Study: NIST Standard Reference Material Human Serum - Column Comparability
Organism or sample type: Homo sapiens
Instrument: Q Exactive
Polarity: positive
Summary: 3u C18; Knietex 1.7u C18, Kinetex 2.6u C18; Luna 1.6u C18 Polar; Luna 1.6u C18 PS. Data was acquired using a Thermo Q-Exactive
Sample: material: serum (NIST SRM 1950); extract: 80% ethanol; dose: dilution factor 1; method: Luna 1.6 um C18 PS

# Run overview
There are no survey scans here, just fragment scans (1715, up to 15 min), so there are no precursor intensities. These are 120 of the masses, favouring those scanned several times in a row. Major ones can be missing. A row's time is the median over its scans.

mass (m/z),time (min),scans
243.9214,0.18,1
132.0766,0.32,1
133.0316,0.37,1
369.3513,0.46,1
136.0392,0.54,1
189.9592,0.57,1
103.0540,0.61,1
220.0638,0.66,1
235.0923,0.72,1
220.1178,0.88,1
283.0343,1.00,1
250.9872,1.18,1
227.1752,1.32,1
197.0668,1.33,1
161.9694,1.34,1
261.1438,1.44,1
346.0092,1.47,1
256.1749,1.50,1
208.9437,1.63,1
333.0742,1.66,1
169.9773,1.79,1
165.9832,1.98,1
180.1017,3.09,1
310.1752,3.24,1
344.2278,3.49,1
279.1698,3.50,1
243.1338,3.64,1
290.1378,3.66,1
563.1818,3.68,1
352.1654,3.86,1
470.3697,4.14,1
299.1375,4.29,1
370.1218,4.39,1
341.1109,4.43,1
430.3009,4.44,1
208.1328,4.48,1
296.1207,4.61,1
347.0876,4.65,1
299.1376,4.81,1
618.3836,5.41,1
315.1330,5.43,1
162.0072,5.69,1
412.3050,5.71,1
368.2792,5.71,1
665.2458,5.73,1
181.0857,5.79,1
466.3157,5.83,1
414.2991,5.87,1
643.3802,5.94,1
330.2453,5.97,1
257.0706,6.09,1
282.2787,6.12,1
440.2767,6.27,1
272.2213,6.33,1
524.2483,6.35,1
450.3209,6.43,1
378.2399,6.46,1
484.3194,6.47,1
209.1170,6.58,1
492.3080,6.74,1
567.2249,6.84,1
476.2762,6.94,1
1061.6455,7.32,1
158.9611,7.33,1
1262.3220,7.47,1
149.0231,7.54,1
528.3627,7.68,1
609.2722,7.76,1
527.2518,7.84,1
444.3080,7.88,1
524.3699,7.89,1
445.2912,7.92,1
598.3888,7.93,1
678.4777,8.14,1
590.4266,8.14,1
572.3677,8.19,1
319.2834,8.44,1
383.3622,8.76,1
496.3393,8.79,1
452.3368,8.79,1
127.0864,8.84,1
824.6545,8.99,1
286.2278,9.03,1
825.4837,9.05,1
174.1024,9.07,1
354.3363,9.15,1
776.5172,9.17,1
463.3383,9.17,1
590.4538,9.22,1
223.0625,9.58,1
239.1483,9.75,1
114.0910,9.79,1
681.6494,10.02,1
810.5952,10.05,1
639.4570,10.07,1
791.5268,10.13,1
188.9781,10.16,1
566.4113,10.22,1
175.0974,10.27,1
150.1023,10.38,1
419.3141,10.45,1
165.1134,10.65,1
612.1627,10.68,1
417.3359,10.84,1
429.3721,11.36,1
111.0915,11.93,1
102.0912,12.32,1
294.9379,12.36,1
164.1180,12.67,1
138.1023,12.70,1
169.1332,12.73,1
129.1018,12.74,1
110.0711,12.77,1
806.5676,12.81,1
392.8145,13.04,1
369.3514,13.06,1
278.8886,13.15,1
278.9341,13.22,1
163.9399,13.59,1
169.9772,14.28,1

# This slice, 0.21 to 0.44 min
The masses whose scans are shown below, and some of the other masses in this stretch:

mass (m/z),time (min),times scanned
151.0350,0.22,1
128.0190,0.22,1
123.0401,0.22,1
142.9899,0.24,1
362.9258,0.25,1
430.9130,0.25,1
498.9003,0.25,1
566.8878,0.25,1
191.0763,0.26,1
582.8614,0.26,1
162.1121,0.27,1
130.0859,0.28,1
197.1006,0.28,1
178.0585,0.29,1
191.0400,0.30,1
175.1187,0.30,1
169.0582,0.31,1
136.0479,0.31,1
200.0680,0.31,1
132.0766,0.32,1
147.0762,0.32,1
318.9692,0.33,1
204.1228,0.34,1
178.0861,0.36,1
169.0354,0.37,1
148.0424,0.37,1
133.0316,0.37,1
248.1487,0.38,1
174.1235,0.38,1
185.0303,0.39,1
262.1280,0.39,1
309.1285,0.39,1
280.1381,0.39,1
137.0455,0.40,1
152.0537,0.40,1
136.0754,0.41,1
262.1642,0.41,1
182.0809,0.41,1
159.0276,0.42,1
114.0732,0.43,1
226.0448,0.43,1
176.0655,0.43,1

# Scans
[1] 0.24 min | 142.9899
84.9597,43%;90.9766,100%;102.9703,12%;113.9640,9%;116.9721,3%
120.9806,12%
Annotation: Reads as inorganic or metal-containing ion. (p = 0.80)

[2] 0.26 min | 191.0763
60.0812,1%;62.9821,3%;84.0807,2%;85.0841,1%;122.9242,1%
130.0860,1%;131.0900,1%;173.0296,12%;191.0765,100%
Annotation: Not annotated.

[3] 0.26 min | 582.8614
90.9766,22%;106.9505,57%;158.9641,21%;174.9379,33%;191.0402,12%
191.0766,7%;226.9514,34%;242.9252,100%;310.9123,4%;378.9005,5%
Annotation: Reads as inorganic or metal-containing ion. (p = 0.80)

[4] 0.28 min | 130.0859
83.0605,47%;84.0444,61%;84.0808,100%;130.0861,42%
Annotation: C6H12NO2+; most likely C6H11NO2 as [M+H]+. No structure assigned. (p = 0.98).
Chance of each structure for C6H11NO2 [M+H]+:
- Pipecolic acid, O=C(O)C1CCCCN1 (34%)
- 2-iminohexanoic acid, CCCCC(=N)C(=O)O (5%)
- 2-imino-3-methylpentanoic acid, CCC(C)C(=N)C(=O)O (4%)
- other (57%)
Fragment ions:
- m/z 84.0444 C4H6NO+
- m/z 84.0808 C5H10N+
- m/z 130.0861 C6H12NO2+ precursor

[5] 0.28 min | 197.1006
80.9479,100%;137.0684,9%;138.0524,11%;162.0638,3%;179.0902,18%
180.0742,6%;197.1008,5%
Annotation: The ion is C6H14N4NaO2+. Much of the strong signal is not assigned to this ion.

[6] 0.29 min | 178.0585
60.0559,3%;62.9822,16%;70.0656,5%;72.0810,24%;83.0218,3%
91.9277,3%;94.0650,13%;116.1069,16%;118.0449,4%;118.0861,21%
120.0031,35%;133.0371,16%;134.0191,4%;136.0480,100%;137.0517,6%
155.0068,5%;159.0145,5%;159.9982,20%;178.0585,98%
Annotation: The ion is C6H9N3NaO2+. A better scan would help confirm this.

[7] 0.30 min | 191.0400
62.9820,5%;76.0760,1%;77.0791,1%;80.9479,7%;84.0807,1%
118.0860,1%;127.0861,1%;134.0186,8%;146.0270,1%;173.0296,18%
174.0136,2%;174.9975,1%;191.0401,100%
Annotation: Mass differences fit NH3 to 174.0136, H2O to 173.0296.

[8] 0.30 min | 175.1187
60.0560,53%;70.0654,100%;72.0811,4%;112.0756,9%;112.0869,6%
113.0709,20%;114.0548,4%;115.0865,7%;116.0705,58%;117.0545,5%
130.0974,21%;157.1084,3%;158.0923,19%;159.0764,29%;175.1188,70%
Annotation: C6H14N4O2, seen as [M+H]+. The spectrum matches Arginine, N=C(N)NCCCC(N)C(=O)O (MSI level 2).
Fragment ions:
- m/z 70.0654 C4H8N+
- m/z 72.0811 C4H10N+
- m/z 112.0869 C5H10N3+
- m/z 113.0709 C5H9N2O+
- m/z 115.0865 C5H11N2O+
- m/z 116.0705 C5H10NO2+ (piece *CCCC(N)C(=O)O)
- m/z 130.0974 C5H12N3O+
- m/z 157.1084 C6H13N4O+
- m/z 158.0923 C6H12N3O2+
- m/z 175.1188 C6H15N4O2+ precursor

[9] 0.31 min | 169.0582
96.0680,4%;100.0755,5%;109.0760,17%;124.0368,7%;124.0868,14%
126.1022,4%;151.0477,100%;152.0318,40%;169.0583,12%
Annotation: [M+Na]+ of C5H10N2O3, probably Glutamine, NC(=O)CCC(N)C(=O)O. (p = 0.73). Likely class: Carboxylic acids and derivatives.
Chance of each structure for C5H10N2O3 [M+Na]+:
- Glutamine, NC(=O)CCC(N)C(=O)O (73%)
- Isoglutamine, NC(=O)C(N)CCC(=O)O (3%)
- other (24%)
Fragment ions:
- m/z 100.0755 C5H10NO+
- m/z 124.0368 C4H7NNaO2+
- m/z 151.0477 C5H8N2NaO2+
- m/z 152.0318 C5H7NNaO3+
- m/z 169.0583 C5H10N2NaO3+ precursor

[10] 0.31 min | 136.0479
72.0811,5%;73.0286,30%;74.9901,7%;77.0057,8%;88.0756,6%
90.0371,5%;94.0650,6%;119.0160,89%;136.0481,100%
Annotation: Tentative composition C4H7N3NaO+. This ion alone may not settle the call. Much of the strong signal is not assigned to this ion.

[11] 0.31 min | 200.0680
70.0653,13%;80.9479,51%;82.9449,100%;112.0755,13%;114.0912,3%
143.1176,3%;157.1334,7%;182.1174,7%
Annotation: Tentative composition C7H15KNO3+. This ion alone may not settle the call. Much of the strong signal is not assigned to this ion.

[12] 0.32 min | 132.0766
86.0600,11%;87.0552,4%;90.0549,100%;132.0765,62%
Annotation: [M+H]+ of C4H9N3O2, probably Creatine, CN(CC(=O)O)C(=N)N. (p = 0.88).
Chance of each structure for C4H9N3O2 [M+H]+:
- Creatine, CN(CC(=O)O)C(=N)N (88%)
- other (12%)
Fragment ions:
- m/z 87.0552 C3H7N2O+
- m/z 90.0549 C3H8NO2+
- m/z 132.0765 C4H10N3O2+ precursor

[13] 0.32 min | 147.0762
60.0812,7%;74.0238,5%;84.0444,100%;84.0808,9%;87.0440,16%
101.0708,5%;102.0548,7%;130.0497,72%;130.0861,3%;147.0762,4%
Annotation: Appears at about the same time as scan 9, and together they fit one molecule, C5H10N2O3, as [M+Na]+ there and [M+H]+ here. Neutral formula C5H10N2O3 ([M+H]+); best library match Glutamine, SMILES N=C(O)CCC(N)C(=O)O.
Fragment ions:
- m/z 84.0444 C4H6NO+
- m/z 101.0708 C4H9N2O+
- m/z 102.0548 C4H8NO2+
- m/z 130.0497 C5H8NO3+
- m/z 147.0762 C5H11N2O3+ precursor

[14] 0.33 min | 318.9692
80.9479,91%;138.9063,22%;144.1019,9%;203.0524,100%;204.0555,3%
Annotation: Mass differences fit C6H12O6 to 138.9063.

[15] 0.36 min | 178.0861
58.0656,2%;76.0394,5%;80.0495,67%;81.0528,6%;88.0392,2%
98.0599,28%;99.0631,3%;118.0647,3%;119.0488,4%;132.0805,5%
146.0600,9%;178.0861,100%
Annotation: The ion is C10H12NO2+. (p = 0.98).
Fragment ions:
- m/z 76.0394 C2H6NO2+
- m/z 80.0495 C5H6N+
- m/z 98.0599 C5H8NO+
- m/z 119.0488 C8H7O+
- m/z 132.0805 C9H10N+
- m/z 146.0600 C9H8NO+
- m/z 178.0861 C10H12NO2+ precursor

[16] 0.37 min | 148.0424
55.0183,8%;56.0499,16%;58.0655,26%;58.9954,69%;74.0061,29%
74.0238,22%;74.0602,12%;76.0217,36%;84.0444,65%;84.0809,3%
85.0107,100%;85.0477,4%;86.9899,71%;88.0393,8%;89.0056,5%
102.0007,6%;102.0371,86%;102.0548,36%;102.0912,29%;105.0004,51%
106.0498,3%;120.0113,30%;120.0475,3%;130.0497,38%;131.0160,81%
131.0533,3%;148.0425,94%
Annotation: The ion is C5H10NO2S+. (p = 1.00).
Fragment ions:
- m/z 55.0183 C3H3O+
- m/z 56.0499 C3H6N+
- m/z 58.0655 C3H8N+
- m/z 58.9954 C2H3S+
- m/z 74.0061 C2H4NS+
- m/z 74.0238 C2H4NO2+
- m/z 74.0602 C3H8NO+
- m/z 76.0217 C2H6NS+
- m/z 84.0444 C4H6NO+
- m/z 85.0107 C4H5S+
- m/z 86.9899 C3H3OS+
- m/z 88.0393 C3H6NO2+
- m/z 89.0056 C3H5OS+
- m/z 102.0007 C3H4NOS+
- m/z 102.0371 C4H8NS+
- m/z 102.0548 C4H8NO2+
- m/z 105.0004 C3H5O2S+
- m/z 120.0113 C3H6NO2S+
- m/z 131.0160 C5H7O2S+
- m/z 148.0425 C5H10NO2S+ precursor

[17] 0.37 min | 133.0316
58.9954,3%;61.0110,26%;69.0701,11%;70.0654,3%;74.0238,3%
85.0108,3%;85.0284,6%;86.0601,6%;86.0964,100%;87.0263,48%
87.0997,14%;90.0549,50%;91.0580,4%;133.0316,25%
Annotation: Mass differences fit CH2O2 to 87.0263. Low-mass fragments fit 85.0284 C4H5O2+, 69.0701 C5H9+.

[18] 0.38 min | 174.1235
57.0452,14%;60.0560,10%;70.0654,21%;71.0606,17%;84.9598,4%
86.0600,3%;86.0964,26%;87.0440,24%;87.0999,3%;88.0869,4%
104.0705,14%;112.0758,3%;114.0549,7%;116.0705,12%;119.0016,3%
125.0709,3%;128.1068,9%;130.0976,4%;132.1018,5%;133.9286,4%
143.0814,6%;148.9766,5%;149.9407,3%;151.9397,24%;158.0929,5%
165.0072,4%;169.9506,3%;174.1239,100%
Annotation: C7H16N3O2+; most likely C7H15N3O2 as [M+H]+. No structure assigned. (p = 0.85).
Fragment ions:
- m/z 57.0452 C2H5N2+
- m/z 70.0654 C4H8N+
- m/z 71.0606 C3H7N2+
- m/z 86.0600 C4H8NO+
- m/z 86.0964 C5H12N+
- m/z 87.0440 C4H7O2+
- m/z 88.0869 C3H10N3+
- m/z 104.0705 C4H10NO2+
- m/z 112.0758 C6H10NO+
- m/z 114.0549 C5H8NO2+
- m/z 116.0705 C5H10NO2+
- m/z 125.0709 C6H9N2O+
- m/z 130.0976 C5H12N3O+
- m/z 132.1018 C6H14NO2+
- m/z 143.0814 C6H11N2O2+
- m/z 158.0929 C6H12N3O2+
- m/z 174.1239 C7H16N3O2+ precursor

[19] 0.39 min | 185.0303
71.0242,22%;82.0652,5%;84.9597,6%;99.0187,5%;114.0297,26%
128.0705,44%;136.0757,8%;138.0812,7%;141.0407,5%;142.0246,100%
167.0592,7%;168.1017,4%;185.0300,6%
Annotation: C5H5N4O4+; most likely C5H4N4O4 as [M+H]+. No structure assigned. A better scan would help confirm this. (p = 0.91).
Chance of each structure for C5H4N4O4 [M+H]+:
- 5-Hydroxyisourate, O=C1N=C(O)C2(O)NC(O)=NC2=N1 (33%)
- 1,3,6,8-Tetraazaspiro[4.4]nonane-2,4,7,9-tetrone, O=C1NC(=O)C2(N1)NC(=O)NC2=O (20%)
- 4-hydroxy-3,9-dihydropurine-2,6,8-trione, O=C1N=C2C(=O)NC(=O)NC2(O)N1 (9%)
- O=C1NC(=O)C23NC(=O)NC2(N1)O3 (6%)
- 8,8-dihydroxy-3H-purine-2,6-dione, O=c1[nH]c(=O)c2c([nH]1)=NC(O)(O)N=2 (6%)
- other (26%)
Fragment ions:
- m/z 71.0242 C2H3N2O+
- m/z 99.0187 C3H3N2O2+
- m/z 114.0297 C3H4N3O2+
- m/z 141.0407 C4H5N4O2+
- m/z 142.0246 C4H4N3O3+
- m/z 185.0300 C5H5N4O4+ precursor

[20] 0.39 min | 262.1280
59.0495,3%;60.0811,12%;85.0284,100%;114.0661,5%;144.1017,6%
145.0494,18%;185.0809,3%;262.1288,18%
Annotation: acylcarnitine; CAR 4:1;O2; C11H19NO6; [M+H]+. The places of the oxygens and of any double bond are not determined.
Fragment ions:
- m/z 60.0811 C3H10N+
- m/z 85.0284 C4H5O2+
- m/z 144.1017 C7H14NO2+
- m/z 145.0494 C6H9O4+
- m/z 262.1288 C11H20NO6+ precursor

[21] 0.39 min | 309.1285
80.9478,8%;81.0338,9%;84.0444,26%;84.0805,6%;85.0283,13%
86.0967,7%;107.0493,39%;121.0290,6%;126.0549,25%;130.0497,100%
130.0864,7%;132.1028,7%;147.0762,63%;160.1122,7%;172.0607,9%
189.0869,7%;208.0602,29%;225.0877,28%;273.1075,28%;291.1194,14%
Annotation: C11H21N2O8+; most likely C11H20N2O8 as [M+H]+. No structure assigned. (p = 0.96). Likely class: Carboxylic acids and derivatives.
Chance of each structure for C11H20N2O8 [M+H]+:
- NC(=O)CCC(NC(C=O)C(O)C(O)C(O)CO)C(=O)O (in silico) (13%)
- NC(=O)CCC(NC1(CO)OC(CO)C(O)C1O)C(=O)O (6%)
- NC(=O)CCC(NC1OC(CO)C(O)C(O)C1O)C(=O)O (5%)
- NC(=O)CCC(N)C(=O)OC(C=O)C(O)C(O)C(O)CO (4%)
- other (72%)
Fragment ions:
- m/z 81.0338 C5H5O+
- m/z 84.0444 C4H6NO+
- m/z 84.0805 C5H10N+
- m/z 85.0283 C4H5O2+
- m/z 86.0967 C5H12N+
- m/z 107.0493 C7H7O+
- m/z 121.0290 C7H5O2+
- m/z 126.0549 C6H8NO2+
- m/z 130.0497 C5H8NO3+
- m/z 130.0864 C6H12NO2+
- m/z 132.1028 C6H14NO2+
- m/z 147.0762 C5H11N2O3+
- m/z 172.0607 C7H10NO4+
- m/z 189.0869 C7H13N2O4+
- m/z 208.0602 C10H10NO4+
- m/z 225.0877 C10H13N2O4+
- m/z 273.1075 C11H17N2O6+
- m/z 291.1194 C11H19N2O7+

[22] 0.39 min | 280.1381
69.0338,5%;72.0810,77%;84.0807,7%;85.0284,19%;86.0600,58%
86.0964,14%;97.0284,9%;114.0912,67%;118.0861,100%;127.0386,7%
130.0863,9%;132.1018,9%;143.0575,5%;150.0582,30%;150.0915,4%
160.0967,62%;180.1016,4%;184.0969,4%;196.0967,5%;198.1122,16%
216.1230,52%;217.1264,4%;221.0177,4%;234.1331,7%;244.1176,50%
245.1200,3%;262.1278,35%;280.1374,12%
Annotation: C11H22NO7+; most likely C11H21NO7 as [M+H]+. No structure assigned. (p = 0.97).
Chance of each structure for C11H21NO7 [M+H]+:
- CC(C)C(NC(C=O)C(O)C(O)C(O)CO)C(=O)O (15%)
- N-(1-deoxy-fructopyranos-1-yl)-valine betaine, CC(C)C(NCC1(O)OCC(O)C(O)C1O)C(=O)O (10%)
- CC(C)C(NCC(=O)C(O)C(O)C(O)CO)C(=O)O (7%)
- N-(1-Deoxy-1-fructosyl)valine, CC(C)C(NCC1(O)OC(CO)C(O)C1O)C(=O)O (5%)
- CC(C)C(NC1OC(CO)C(O)C(O)C1O)C(=O)O (4%)
- other (59%)
Fragment ions:
- m/z 69.0338 C4H5O+
- m/z 72.0810 C4H10N+
- m/z 84.0807 C5H10N+
- m/z 85.0284 C4H5O2+
- m/z 86.0600 C4H8NO+
- m/z 86.0964 C5H12N+
- m/z 97.0284 C5H5O2+
- m/z 114.0912 C6H12NO+
- m/z 118.0861 C5H12NO2+
- m/z 127.0386 C6H7O3+
- m/z 130.0863 C6H12NO2+
- m/z 132.1018 C6H14NO2+
- m/z 160.0967 C7H14NO3+
- m/z 196.0967 C10H14NO3+
- m/z 198.1122 C10H16NO3+
- m/z 216.1230 C10H18NO4+
- m/z 234.1331 C10H20NO5+
- m/z 244.1176 C11H18NO5+
- m/z 262.1278 C11H20NO6+
- m/z 280.1374 C11H22NO7+ precursor

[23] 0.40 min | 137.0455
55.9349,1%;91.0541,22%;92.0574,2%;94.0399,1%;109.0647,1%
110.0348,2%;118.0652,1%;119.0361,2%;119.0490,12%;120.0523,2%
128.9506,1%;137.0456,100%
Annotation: The ion is C5H5N4O+.

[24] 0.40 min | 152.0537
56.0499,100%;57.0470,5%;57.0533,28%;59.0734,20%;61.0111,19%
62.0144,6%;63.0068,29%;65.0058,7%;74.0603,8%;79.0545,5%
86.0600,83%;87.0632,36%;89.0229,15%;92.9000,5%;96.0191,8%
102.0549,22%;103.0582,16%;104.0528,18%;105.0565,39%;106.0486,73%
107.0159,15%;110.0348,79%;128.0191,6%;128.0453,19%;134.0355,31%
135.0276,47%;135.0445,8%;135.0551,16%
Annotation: Mass differences fit NH3 to 135.0276, CH2O2 to 106.0486. Low-mass fragments fit 102.0549 C4H8NO2+, 89.0229 C3H5O3+, 86.0600 C4H8NO+, 79.0545 C6H7+, 74.0603 C3H8NO+.

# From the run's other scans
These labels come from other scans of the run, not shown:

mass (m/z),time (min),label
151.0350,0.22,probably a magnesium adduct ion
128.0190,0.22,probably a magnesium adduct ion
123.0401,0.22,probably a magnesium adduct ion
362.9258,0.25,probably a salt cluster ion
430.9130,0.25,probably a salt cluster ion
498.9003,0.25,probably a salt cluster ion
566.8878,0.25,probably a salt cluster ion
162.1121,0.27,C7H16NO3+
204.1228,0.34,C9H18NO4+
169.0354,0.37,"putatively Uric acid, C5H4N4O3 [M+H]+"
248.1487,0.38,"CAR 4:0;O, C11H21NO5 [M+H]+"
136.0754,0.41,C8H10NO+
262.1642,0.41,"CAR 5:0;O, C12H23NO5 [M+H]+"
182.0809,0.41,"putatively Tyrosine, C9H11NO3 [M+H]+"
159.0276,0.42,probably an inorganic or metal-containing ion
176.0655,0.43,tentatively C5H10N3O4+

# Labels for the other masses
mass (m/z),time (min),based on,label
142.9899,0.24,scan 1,probably an inorganic or metal-containing ion
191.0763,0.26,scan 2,unknown
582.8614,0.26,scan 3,probably an inorganic or metal-containing ion
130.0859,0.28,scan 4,probably C6H11NO2 [M+H]+
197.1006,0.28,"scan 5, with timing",probably [M+Na]+ of the molecule that gives 175.1187 (putatively Arginine)
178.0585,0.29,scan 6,probably C6H9N3NaO2+
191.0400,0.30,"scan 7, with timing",probably [M+2Na-H]+ of the molecule that gives 147.0762 (putatively Glutamine)
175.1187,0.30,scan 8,"putatively Arginine, C6H14N4O2 [M+H]+"
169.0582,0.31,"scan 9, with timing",probably [M+Na]+ of the molecule that gives 147.0762 (putatively Glutamine)
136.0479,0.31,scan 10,tentatively C4H7N3NaO+ (the spectrum may be mixed)
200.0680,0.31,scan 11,tentatively C7H15KNO3+ (the spectrum may be mixed)
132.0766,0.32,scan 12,"likely Creatine, C4H9N3O2 [M+H]+"
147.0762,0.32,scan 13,"putatively Glutamine, C5H10N2O3 [M+H]+"
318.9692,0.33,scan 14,unknown
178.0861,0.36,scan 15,C10H12NO2+
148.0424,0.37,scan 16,C5H10NO2S+
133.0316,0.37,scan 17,unknown
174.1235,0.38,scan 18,probably C7H15N3O2 [M+H]+
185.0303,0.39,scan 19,probably C5H4N4O4 [M+H]+
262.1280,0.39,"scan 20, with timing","CAR 4:1;O2, C11H19NO6 [M+H]+, though it may just be [M+H-H2O]+ of the molecule that gives 280.1381 (C11H21NO7)"
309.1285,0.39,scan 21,probably C11H20N2O8 [M+H]+
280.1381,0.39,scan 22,probably C11H21NO7 [M+H]+
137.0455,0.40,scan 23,probably C5H5N4O+
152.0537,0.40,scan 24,unknown
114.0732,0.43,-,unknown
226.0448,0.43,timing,probably [M+2Na-H]+ of the molecule that gives 182.0809 (putatively Tyrosine)

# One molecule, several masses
- At 0.30 min, 2 masses probably come from one molecule, putatively Arginine (C6H14N4O2): 175.1187 [M+H]+ and 197.1006 [M+Na]+.
- At 0.32 min, 3 masses probably come from one molecule, putatively Glutamine (C5H10N2O3): 147.0762 [M+H]+, 169.0582 [M+Na]+ and 191.0400 [M+2Na-H]+.
- At 0.41 min, 2 masses probably come from one molecule, putatively Tyrosine (C9H11NO3): 182.0809 [M+H]+ and 226.0448 [M+2Na-H]+.